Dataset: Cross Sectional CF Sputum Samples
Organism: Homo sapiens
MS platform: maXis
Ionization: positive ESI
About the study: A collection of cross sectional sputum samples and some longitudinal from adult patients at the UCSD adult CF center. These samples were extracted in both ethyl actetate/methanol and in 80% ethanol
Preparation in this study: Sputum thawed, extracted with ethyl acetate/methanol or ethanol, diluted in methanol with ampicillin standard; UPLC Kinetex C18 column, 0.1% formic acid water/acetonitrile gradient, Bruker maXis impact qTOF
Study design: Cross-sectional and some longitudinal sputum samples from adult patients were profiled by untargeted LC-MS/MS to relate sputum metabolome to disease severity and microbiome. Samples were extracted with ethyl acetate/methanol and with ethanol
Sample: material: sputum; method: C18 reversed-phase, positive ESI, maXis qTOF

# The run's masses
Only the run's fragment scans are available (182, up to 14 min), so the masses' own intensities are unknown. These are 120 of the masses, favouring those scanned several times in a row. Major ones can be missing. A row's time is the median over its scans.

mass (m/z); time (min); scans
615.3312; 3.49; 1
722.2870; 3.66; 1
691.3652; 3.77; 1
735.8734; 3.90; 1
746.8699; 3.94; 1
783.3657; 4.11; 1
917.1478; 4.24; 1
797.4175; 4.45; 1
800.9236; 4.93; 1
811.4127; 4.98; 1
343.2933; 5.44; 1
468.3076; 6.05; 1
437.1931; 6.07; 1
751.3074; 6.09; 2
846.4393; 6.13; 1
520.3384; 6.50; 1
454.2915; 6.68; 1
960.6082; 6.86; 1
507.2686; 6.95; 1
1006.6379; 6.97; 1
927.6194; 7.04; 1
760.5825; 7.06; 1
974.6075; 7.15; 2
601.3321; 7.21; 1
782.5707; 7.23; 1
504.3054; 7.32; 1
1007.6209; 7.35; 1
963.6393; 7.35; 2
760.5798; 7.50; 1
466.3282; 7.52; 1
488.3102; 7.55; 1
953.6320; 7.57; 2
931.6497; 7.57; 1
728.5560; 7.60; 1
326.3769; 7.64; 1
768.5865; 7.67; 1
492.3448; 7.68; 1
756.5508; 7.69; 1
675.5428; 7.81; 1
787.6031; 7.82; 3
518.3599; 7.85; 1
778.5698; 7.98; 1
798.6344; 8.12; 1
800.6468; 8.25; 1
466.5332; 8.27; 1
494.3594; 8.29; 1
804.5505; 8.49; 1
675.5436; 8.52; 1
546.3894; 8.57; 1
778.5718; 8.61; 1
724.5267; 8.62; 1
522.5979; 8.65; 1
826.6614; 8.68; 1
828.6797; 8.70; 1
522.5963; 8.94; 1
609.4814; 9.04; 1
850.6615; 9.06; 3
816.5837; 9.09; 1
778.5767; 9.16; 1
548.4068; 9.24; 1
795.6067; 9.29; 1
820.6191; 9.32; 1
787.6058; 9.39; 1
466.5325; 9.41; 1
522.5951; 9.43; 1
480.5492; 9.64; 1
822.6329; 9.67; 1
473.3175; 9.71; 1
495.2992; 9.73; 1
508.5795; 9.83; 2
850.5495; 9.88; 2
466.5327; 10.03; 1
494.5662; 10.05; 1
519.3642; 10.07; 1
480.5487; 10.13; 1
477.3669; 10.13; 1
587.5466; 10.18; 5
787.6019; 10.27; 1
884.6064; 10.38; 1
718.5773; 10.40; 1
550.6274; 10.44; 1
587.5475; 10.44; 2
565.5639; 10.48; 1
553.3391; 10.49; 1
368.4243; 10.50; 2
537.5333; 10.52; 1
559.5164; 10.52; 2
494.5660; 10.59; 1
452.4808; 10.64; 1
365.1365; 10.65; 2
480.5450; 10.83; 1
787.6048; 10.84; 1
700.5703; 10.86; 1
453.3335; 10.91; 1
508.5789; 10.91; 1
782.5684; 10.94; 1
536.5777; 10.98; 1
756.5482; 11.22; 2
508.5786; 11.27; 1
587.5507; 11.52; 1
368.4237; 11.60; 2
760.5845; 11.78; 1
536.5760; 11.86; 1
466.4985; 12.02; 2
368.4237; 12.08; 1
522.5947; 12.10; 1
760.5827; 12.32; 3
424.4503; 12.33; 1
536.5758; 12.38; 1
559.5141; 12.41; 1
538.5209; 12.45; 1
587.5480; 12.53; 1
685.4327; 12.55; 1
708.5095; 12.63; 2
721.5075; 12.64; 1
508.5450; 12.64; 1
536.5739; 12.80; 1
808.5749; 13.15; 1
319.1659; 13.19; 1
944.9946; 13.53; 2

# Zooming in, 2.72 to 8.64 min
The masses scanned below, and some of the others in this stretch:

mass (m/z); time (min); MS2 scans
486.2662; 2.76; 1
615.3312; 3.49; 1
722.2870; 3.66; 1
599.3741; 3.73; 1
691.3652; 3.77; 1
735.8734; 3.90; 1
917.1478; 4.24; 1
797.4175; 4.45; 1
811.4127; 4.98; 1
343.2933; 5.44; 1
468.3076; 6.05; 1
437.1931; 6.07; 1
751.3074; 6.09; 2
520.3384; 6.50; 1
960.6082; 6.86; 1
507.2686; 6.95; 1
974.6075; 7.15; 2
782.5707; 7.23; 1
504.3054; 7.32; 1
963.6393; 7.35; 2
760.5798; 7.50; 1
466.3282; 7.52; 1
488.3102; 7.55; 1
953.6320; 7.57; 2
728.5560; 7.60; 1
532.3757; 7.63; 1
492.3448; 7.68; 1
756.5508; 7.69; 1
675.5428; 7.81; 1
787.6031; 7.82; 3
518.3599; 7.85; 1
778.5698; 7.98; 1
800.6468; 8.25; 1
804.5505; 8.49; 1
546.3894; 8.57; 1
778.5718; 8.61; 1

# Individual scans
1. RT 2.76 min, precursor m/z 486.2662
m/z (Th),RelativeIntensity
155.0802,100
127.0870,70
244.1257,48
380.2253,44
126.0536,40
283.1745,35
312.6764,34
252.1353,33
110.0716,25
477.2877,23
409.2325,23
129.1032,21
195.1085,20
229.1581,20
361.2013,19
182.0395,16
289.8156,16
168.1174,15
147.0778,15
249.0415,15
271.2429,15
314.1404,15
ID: By mass alone: 129.1032 C6H13N2O+, 127.0870 C6H11N2O+.

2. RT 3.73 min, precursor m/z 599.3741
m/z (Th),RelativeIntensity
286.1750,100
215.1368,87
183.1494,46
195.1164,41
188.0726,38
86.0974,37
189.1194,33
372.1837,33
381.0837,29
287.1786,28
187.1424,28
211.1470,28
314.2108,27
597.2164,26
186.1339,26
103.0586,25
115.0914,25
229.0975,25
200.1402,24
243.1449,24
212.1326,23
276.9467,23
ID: By mass alone: 86.0974 C5H12N+. Possible markers: 86.0974 (leucine or isoleucine immonium).

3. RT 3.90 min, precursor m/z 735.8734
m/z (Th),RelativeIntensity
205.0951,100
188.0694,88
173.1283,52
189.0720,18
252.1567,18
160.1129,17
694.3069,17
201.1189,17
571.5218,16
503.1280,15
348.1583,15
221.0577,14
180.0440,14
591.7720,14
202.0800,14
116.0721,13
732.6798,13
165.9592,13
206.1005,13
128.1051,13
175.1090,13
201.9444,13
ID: By mass alone: 160.1129 C11H14N+.

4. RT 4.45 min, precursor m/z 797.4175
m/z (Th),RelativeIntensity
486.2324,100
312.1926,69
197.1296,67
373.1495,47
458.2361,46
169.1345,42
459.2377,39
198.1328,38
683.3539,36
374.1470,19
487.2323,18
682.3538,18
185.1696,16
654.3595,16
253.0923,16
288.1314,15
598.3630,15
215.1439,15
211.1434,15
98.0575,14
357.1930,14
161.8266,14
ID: By mass alone: 169.1345 C9H17N2O+.

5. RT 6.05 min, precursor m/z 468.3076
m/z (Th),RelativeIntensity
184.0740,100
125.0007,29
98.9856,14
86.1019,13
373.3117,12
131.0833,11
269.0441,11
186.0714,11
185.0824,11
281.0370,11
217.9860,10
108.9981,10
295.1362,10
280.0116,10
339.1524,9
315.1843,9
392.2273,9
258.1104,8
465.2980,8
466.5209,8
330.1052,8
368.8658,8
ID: The ion is C22H47NO7P+. Likely class: Glycerophospholipids.
Peaks:
  258.1104 C8H21NO6P+
  184.0740 C5H15NO4P+
  125.0007 C2H6O4P+

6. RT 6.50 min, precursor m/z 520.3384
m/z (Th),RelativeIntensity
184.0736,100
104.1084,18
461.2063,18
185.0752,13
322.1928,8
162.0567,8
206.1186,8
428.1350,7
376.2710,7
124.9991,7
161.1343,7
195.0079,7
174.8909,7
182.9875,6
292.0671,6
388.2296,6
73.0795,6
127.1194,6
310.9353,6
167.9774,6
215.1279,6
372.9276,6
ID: Lipid: LPC 18:2 (C26H50NO7P, [M+H]+). The chain is known only by its carbons and double bonds.
Peaks:
  215.1279 C11H19O4+
  206.1186 C12H16NO2+
  184.0736 C5H15NO4P+
  124.9991 C2H6O4P+

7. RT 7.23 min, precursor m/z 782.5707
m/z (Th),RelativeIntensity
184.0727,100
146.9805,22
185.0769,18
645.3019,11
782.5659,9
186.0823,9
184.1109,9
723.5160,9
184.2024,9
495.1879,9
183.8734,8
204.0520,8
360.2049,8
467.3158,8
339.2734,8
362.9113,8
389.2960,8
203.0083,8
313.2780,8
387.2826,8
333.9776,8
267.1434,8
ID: Ion C44H81NO8P+, likely [M+H]+ of C44H80NO8P; structure open. Likely class: Glycerophospholipids.
Peaks:
  782.5659 C44H81NO8P+ (precursor)
  184.0727 C5H15NO4P+

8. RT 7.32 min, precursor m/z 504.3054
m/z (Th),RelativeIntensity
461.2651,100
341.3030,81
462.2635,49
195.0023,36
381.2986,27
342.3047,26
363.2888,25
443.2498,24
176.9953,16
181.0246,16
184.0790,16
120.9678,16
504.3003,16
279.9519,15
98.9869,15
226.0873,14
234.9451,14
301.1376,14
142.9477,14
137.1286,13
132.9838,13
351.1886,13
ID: The ion is C23H48NNaO7P+. Likely class: Glycerophospholipids.
Peaks:
  504.3003 C23H48NNaO7P+ (precursor)
  461.2651 C21H43NaO7P+ (loss of C2H5N)
  381.2986 C21H42NaO4+
  363.2888 C21H40NaO3+
  351.1886 C14H33NaO6P+
  341.3030 C21H41O3+
  195.0023 C3H9NaO6P+
  120.9678 C2H2O4P+

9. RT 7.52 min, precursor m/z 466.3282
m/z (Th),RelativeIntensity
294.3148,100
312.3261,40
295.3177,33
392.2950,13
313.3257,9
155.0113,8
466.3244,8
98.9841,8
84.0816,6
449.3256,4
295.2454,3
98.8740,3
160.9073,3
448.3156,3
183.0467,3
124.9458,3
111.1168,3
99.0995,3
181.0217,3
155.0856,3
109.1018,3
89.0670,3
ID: Ion C23H49NO6P+, likely [M+H]+ of C23H48NO6P; structure open. Likely class: Glycerophospholipids.
Structure candidates for C23H48NO6P [M+H]+, most likely first:
  CCCCCCCCC=CCCCCCCCCNCCOP(=O)(O)OCC(O)CO (in silico) 0.09
  other 0.91
Peaks:
  466.3244 C23H49NO6P+ (precursor)
  392.2950 C20H43NO4P+ (loss of C3H6O2)
  312.3261 C20H42NO+
  294.3148 C20H40N+
  155.0113 C3H8O5P+
  98.9841 H4O4P+
  84.0816 C5H10N+

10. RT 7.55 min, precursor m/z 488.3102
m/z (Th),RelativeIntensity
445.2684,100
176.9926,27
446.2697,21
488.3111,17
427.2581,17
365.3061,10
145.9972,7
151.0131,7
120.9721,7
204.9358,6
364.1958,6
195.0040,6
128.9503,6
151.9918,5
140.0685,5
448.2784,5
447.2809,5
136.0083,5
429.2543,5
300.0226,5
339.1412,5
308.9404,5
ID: Elutes with scan 9, and together they fit one molecule, C23H48NO6P, as [M+H]+ there and [M+Na]+ here. A weak lead: LPE O-18:1, C23H48NO6P, [M+Na]+.
Peaks:
  488.3111 C23H48NNaO6P+ (precursor)
  448.2784 C20H44NNaO6P+ (loss of C3H4)
  445.2684 C21H43NaO6P+ (loss of C2H5N)
  427.2581 C21H41NaO5P+ (loss of C2H7NO)
  176.9926 C3H7NaO5P+
  151.0131 C2H9NaO4P+
  145.9972 C2H6NNaO3P+
  140.0685 C5H11NNaO2+

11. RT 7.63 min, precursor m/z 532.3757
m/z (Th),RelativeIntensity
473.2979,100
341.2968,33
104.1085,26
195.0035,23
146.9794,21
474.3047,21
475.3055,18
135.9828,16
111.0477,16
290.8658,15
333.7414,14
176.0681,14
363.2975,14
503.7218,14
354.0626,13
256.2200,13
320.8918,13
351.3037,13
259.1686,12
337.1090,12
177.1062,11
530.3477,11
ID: Ion C26H56NNaO6P+, likely [M+Na]+ of C26H56NO6P; structure open. Likely class: Glycerophospholipids. This scan alone may not settle the call.
Peaks:
  473.2979 C23H47NaO6P+ (loss of C3H9N)
  195.0035 C3H9NaO6P+

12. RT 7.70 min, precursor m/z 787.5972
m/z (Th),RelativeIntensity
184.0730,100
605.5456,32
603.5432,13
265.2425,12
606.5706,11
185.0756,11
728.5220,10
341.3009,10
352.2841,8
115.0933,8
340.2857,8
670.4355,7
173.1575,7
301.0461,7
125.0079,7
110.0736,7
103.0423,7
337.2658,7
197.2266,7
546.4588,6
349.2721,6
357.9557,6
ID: Tentative composition C43H84N2O8P+.
Peaks:
  728.5220 C40H75NO8P+ (loss of C3H9N)
  352.2841 C21H38NO3+
  349.2721 C22H37O3+
  340.2857 C20H38NO3+
  197.2266 C14H29+
  184.0730 C5H15NO4P+

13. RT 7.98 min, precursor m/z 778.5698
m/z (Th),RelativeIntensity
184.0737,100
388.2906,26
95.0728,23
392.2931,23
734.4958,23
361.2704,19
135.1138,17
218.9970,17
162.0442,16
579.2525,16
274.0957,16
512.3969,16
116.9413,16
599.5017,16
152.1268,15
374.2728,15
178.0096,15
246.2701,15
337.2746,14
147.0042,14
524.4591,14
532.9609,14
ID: Formula only (level 4): ion C45H81NO7P+; adduct uncertain.
Peaks:
  599.5017 C39H67O4+
  337.2746 C21H37O3+
  274.0957 C12H19O5P+•
  184.0737 C5H15NO4P+
  147.0042 CH8O6P+

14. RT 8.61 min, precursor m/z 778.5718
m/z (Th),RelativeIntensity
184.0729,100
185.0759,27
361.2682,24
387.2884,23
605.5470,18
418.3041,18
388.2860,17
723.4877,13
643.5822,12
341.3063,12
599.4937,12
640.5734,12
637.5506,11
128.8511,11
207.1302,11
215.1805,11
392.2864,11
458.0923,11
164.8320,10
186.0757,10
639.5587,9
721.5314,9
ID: Tentative composition C45H81NO7P+.
Peaks:
  605.5470 C39H73O4+
  388.2860 C24H38NO3+
  387.2884 C25H39O3+
  341.3063 C21H41O3+
  215.1805 C16H23+
  184.0729 C5H15NO4P+

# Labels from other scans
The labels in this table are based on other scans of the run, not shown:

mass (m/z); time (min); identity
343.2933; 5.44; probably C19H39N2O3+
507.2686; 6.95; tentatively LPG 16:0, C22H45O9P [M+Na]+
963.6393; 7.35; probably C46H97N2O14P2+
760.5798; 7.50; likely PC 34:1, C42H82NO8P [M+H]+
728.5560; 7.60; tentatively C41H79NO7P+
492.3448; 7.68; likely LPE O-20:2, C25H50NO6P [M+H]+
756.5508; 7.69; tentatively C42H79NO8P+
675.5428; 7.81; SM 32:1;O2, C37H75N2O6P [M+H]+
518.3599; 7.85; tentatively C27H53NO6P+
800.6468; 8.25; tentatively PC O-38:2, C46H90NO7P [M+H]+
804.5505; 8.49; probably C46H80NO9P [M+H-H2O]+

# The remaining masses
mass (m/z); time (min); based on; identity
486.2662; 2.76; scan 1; unlabelled
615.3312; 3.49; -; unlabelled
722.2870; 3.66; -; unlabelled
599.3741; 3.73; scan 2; unlabelled
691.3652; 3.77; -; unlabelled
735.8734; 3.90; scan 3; unlabelled
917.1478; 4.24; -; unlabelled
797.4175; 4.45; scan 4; unlabelled
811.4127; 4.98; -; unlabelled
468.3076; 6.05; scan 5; C22H47NO7P+
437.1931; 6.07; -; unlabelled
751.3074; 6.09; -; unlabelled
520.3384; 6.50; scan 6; LPC 18:2, C26H50NO7P [M+H]+
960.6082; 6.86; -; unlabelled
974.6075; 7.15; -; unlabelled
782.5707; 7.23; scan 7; probably C44H80NO8P [M+H]+
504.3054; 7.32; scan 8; C23H48NNaO7P+
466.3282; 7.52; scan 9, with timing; probably [M+H]+ of the molecule that gives 488.3102 (tentatively LPE O-18:1)
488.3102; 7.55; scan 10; tentatively LPE O-18:1, C23H48NO6P [M+Na]+
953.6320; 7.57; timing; probably [2M+Na]+ of the molecule that gives 488.3102 (tentatively LPE O-18:1)
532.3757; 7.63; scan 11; probably C26H56NO6P [M+Na]+
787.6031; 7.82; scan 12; tentatively C43H84N2O8P+
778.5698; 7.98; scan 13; C45H81NO7P+
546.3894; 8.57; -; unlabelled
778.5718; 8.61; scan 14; tentatively C45H81NO7P+

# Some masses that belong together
- At 7.55 min, 3 masses probably come from one molecule, tentatively LPE O-18:1 (C23H48NO6P): 488.3102 [M+Na]+, 466.3282 [M+H]+ and 953.6320 [2M+Na]+.